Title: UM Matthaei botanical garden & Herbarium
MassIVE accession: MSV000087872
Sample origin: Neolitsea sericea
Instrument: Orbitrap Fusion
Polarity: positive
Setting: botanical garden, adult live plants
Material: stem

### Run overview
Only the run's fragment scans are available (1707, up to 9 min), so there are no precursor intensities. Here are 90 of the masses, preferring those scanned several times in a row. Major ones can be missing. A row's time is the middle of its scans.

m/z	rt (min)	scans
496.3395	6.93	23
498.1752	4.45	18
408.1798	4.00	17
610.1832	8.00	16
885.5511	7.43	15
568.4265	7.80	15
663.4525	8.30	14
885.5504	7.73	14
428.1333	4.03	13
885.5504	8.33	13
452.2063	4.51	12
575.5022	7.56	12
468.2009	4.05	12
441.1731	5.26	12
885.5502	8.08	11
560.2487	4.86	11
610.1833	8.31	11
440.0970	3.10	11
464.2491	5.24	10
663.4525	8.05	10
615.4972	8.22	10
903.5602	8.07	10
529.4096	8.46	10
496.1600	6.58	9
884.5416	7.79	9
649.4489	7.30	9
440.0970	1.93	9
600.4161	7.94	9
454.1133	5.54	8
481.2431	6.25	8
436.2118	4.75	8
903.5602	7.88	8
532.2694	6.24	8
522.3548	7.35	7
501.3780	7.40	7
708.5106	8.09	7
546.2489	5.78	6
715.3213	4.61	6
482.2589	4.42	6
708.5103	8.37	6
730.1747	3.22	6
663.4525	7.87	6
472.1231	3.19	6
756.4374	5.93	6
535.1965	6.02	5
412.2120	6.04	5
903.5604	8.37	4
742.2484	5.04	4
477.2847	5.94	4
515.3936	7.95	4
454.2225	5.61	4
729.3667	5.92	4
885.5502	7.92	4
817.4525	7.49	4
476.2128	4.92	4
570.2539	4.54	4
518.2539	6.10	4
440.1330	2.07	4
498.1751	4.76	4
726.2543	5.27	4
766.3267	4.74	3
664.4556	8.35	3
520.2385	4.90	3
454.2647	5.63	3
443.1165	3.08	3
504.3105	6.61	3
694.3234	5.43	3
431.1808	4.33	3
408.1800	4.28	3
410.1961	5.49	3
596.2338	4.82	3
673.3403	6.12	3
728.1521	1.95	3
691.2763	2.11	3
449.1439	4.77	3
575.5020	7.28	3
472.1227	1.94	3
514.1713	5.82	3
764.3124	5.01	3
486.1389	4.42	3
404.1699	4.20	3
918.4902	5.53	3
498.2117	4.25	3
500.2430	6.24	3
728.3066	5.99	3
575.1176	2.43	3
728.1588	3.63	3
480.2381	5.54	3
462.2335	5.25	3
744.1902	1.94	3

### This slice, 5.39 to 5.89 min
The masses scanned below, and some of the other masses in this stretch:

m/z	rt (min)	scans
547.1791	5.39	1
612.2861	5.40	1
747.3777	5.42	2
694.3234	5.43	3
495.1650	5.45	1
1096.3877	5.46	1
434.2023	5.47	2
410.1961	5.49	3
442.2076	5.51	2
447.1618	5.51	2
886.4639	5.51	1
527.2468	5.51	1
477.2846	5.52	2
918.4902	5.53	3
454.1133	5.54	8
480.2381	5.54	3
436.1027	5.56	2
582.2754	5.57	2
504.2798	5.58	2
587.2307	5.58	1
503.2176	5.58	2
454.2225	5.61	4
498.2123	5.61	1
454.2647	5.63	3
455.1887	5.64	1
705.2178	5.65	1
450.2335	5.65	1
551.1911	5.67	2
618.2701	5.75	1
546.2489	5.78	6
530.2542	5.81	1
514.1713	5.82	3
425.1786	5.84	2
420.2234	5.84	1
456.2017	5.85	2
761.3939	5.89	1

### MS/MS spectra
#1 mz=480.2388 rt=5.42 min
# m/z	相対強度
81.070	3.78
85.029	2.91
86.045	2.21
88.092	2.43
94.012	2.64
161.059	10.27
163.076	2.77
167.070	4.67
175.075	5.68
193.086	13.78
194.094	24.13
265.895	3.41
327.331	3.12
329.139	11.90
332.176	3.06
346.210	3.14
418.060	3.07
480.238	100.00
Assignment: Best ion formula, uncertain: C28H34NO6+.
Peaks: 81.070 C6H9+; 85.029 C4H5O2+; 94.012 CH4NO4+; 161.059 C10H9O2+; 167.070 C9H11O3+; 175.075 C11H11O2+; 193.086 C11H13O3+; 194.094 C11H14O3+•; 329.139 C19H21O5+; 332.176 C23H24O2+•; 480.238 C28H34NO6+ (precursor)

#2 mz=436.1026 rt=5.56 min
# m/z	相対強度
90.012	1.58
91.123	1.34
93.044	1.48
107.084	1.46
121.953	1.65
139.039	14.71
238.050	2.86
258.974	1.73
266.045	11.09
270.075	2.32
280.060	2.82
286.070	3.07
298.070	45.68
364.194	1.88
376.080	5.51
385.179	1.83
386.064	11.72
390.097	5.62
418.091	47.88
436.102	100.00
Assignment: Best ion formula, uncertain: C23H18NO8+.
Peaks: 139.039 C7H7O3+; 238.050 C14H8NO3+; 266.045 C15H8NO4+; 270.075 C15H12NO4+; 280.060 C16H10NO4+; 286.070 C15H12NO5+; 298.070 C16H12NO5+; 376.080 C21H14NO6+; 386.064 C22H12NO6+; 390.097 C22H16NO6+; 418.091 C23H16NO7+; 436.102 C23H18NO8+ (precursor)

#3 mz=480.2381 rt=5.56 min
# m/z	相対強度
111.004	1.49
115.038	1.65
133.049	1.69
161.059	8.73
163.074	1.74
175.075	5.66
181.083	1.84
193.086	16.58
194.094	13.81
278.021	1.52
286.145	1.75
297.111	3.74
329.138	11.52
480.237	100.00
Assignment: Best ion formula, uncertain: C28H34NO6+.
Peaks: 115.038 C5H7O3+; 133.049 C5H9O4+; 161.059 C10H9O2+; 163.074 C10H11O2+; 175.075 C11H11O2+; 193.086 C11H13O3+; 194.094 C11H14O3+•; 297.111 C18H17O4+; 329.138 C19H21O5+; 480.237 C28H34NO6+ (precursor)

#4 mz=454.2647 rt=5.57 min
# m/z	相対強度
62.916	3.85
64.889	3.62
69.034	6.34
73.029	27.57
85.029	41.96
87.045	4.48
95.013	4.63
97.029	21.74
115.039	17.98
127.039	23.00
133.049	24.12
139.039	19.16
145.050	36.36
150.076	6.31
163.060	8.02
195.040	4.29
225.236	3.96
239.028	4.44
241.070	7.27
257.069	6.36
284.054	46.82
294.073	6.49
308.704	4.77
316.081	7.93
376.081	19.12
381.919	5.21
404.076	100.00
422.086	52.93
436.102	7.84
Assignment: Ion formula C20H40NO10+; adduct and structure open. A better scan would help confirm this.

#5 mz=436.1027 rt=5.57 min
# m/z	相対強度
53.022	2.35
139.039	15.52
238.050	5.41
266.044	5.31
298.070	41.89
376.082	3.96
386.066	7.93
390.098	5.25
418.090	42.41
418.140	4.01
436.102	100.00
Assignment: Best ion formula, uncertain: C23H18NO8+. Likely class: Benzopyrans.
Peaks: 139.039 C7H7O3+; 238.050 C14H8NO3+; 266.044 C15H8NO4+; 298.070 C16H12NO5+; 376.082 C21H14NO6+; 386.066 C22H12NO6+; 390.098 C22H16NO6+; 418.090 C23H16NO7+; 436.102 C23H18NO8+ (precursor)

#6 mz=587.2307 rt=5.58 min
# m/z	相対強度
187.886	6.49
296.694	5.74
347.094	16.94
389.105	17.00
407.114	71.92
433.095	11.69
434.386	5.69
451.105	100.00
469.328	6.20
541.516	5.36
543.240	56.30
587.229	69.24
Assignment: C25H40NaO14+; most likely C25H40O14 as [M+Na]+. No structure assigned.
Peaks: 347.094 C12H20NaO10+; 389.105 C14H22NaO11+; 433.095 C15H22NaO13+; 451.105 C15H24NaO14+; 543.240 C24H40NaO12+; 587.229 C25H40NaO14+ (precursor)

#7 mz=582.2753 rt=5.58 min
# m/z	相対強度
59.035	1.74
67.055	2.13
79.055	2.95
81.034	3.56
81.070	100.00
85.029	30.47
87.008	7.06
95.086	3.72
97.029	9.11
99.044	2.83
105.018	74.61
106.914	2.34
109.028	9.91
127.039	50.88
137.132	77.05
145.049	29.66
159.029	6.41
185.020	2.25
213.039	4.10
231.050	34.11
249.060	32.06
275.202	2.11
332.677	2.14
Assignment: Comes out with scan 6, and together they fit one molecule, C25H40O14, as [M+Na]+ there and [M+NH4]+ here. So this ion is probably C25H44NO14+.
Peaks: 81.070 C6H9+; 85.029 C4H5O2+; 87.008 C3H3O3+; 97.029 C5H5O2+; 105.018 C3H5O4+; 109.028 C6H5O2+; 127.039 C6H7O3+; 137.132 C10H17+; 145.049 C6H9O4+; 159.029 C6H7O5+; 213.039 C9H9O6+; 231.050 C9H11O7+; 249.060 C9H13O8+

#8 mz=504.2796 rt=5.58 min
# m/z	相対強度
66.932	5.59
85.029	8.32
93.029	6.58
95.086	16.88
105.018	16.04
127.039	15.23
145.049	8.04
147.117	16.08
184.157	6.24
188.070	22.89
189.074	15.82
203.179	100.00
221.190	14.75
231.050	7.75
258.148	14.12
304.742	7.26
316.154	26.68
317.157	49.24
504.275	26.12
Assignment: Best ion formula, uncertain: C24H42NO10+.
Peaks: 85.029 C4H5O2+; 95.086 C7H11+; 105.018 C3H5O4+; 127.039 C6H7O3+; 145.049 C6H9O4+; 147.117 C11H15+; 188.070 C11H10NO2+; 203.179 C15H23+; 221.190 C15H25O+; 231.050 C9H11O7+; 258.148 C16H20NO2+; 504.275 C24H42NO10+ (precursor)

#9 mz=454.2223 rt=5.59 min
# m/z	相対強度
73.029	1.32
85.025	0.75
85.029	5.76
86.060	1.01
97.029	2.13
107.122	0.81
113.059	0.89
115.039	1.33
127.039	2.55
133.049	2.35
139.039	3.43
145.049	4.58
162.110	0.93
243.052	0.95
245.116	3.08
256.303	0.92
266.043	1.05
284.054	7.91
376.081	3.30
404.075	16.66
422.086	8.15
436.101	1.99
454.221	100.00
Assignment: Fragments with one fitting formula: 145.049 C6H9O4+, 139.039 C7H7O3+, 127.039 C6H7O3+, 115.039 C5H7O3+, 113.059 C6H9O2+, 97.029 C5H5O2+, 86.060 C4H8NO+, 85.029 C4H5O2+, 73.029 C3H5O2+.

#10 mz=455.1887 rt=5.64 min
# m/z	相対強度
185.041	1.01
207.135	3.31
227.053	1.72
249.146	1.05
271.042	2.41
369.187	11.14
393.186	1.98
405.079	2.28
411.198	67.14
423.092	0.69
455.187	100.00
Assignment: C20H32NaO10+; most likely C20H32O10 as [M+Na]+. No structure assigned.
Peaks: 207.135 C11H20NaO2+; 369.187 C17H30NaO7+; 411.198 C19H32NaO8+; 455.187 C20H32NaO10+ (precursor)

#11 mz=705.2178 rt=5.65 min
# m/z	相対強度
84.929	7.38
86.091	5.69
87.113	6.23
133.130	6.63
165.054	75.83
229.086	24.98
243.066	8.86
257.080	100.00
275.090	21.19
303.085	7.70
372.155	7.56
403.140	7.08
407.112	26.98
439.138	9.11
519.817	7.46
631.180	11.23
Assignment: Candidate ion formulas, none certain: C37H37O14+, score 0.64. The first would be C37H36O14 as [M+H]+. Under C37H37O14+: fragments: 631.180 C34H31O12+, 439.138 C24H23O8+, 407.112 C23H19O7+, 403.140 C21H23O8+, 303.085 C16H15O6+, 275.090 C15H15O5+, 257.080 C15H13O4+, 243.066 C14H11O4+, 229.086 C14H13O3+, 165.054 C9H9O3+.

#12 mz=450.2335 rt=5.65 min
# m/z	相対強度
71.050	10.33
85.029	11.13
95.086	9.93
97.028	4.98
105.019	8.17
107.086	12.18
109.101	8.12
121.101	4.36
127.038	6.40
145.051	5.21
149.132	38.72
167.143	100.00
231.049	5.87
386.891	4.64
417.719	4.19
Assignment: Elutes with scan 10, and the two masses fit one molecule, C20H32O10, as [M+Na]+ there and [M+NH4]+ here. The ion is then C20H36NO10+.
Peaks: 71.050 C4H7O+; 85.029 C4H5O2+; 95.086 C7H11+; 97.028 C5H5O2+; 105.019 C3H5O4+; 107.086 C8H11+; 109.101 C8H13+; 121.101 C9H13+; 127.038 C6H7O3+; 149.132 C11H17+; 167.143 C11H19O+; 231.049 C9H11O7+

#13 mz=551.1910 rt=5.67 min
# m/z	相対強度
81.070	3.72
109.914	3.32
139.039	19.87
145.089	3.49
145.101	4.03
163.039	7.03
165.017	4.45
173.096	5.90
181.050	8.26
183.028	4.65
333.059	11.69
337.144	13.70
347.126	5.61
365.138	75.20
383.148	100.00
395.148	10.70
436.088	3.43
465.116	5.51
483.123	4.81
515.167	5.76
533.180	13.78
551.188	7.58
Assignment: Mass differences fit H2O to 533.180. Fragments with one fitting formula: 139.039 C7H7O3+. Candidate ion formulas, none certain: C22H35N2O12S+, score 0.12.

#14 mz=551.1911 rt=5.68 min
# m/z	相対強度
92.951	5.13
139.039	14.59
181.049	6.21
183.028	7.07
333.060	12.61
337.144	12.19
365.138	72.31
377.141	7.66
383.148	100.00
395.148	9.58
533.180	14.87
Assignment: Formula only (level 4): ion C30H31O10+; adduct uncertain.
Peaks: 139.039 C7H7O3+; 181.049 C9H9O4+; 183.028 C8H7O5+; 333.060 C16H13O8+; 337.144 C21H21O4+; 365.138 C22H21O5+; 383.148 C22H23O6+; 395.148 C23H23O6+; 533.180 C30H29O9+

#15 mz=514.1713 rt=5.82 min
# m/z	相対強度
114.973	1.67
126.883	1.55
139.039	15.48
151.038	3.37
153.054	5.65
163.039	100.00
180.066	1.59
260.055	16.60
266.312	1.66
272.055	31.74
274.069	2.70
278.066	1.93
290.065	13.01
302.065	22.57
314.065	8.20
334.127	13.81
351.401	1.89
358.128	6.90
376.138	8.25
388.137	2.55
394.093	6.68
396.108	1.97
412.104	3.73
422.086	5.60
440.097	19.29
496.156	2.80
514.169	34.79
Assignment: Fragments with one fitting formula: 153.054 C8H9O3+, 139.039 C7H7O3+. Candidate ion formulas, none certain: C26H28NO10+, score 0.47.

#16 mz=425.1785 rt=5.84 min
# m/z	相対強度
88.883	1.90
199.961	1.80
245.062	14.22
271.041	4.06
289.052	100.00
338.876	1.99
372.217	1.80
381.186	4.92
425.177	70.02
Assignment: C19H30NaO9+; most likely C19H30O9 as [M+Na]+. No structure assigned.
Peaks: 245.062 C8H14NaO7+; 271.041 C9H12NaO8+; 289.052 C9H14NaO9+; 425.177 C19H30NaO9+ (precursor)

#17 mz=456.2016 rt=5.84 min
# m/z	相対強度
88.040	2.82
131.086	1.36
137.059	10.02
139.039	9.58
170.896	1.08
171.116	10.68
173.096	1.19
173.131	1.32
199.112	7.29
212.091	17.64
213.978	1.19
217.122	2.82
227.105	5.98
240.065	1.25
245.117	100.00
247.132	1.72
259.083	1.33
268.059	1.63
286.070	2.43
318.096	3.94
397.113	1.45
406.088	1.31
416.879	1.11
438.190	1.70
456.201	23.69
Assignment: Ion formula C25H30NO7+; adduct and structure open.
Peaks: 137.059 C8H9O2+; 139.039 C7H7O3+; 171.116 C13H15+; 199.112 C14H15O+; 212.091 C10H14NO4+; 227.105 C15H15O2+; 245.117 C15H17O3+; 456.201 C25H30NO7+ (precursor)

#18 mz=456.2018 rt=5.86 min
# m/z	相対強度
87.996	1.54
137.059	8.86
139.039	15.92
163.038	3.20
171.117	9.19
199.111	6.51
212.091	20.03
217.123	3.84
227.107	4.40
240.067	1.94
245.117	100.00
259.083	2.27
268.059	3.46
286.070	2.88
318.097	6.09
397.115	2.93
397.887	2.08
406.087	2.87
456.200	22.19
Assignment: Ion formula C25H30NO7+; adduct and structure open.
Peaks: 137.059 C8H9O2+; 139.039 C7H7O3+; 171.117 C13H15+; 199.111 C14H15O+; 212.091 C10H14NO4+; 227.107 C15H15O2+; 245.117 C15H17O3+; 318.097 C16H16NO6+; 456.200 C25H30NO7+ (precursor)

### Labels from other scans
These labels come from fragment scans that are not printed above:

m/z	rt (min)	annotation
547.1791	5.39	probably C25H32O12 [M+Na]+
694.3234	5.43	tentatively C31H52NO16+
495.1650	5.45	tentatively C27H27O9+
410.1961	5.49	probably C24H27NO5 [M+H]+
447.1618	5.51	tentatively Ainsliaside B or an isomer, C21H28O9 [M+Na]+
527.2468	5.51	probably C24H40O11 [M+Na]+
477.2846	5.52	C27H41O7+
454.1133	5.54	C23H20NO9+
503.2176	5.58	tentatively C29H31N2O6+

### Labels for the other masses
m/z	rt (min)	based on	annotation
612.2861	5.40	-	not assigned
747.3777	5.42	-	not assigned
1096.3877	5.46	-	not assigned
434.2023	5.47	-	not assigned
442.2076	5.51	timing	probably [M+NH4]+ of the molecule that gives 447.1618 (tentatively Ainsliaside B or an isomer)
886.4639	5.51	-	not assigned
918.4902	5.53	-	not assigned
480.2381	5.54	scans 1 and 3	tentatively C28H34NO6+
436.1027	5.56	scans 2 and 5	tentatively C23H18NO8+
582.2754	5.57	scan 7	probably C25H40O14 [M+NH4]+
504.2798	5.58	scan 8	tentatively C24H42NO10+
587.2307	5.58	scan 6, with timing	probably [M+Na]+ of the molecule that gives 582.2754 (C25H40O14)
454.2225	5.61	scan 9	not assigned
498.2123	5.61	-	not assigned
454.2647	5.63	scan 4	probably C20H40NO10+
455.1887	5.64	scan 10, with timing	probably [M+Na]+ of the molecule that gives 450.2335 (C20H32O10)
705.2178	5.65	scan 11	not assigned
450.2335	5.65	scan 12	probably C20H32O10 [M+NH4]+
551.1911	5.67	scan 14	C30H31O10+
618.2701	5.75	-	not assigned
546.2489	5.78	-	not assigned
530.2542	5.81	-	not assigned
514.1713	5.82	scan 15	not assigned
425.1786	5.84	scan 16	probably C19H30O9 [M+Na]+
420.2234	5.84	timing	probably [M+NH4]+ of the molecule that gives 425.1786 (C19H30O9)
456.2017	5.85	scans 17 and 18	C25H30NO7+
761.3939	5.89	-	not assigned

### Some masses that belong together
- At 5.51 min, 2 masses probably come from one molecule, tentatively Ainsliaside B or an isomer (C21H28O9): 447.1618 [M+Na]+ and 442.2076 [M+NH4]+.
- At 5.57 min, 2 masses probably come from one molecule, C25H40O14: 582.2754 [M+NH4]+ and 587.2307 [M+Na]+.
- At 5.65 min, 2 masses probably come from one molecule, C20H32O10: 450.2335 [M+NH4]+ and 455.1887 [M+Na]+.
- At 5.84 min, 2 masses probably come from one molecule, C19H30O9: 425.1786 [M+Na]+ and 420.2234 [M+NH4]+.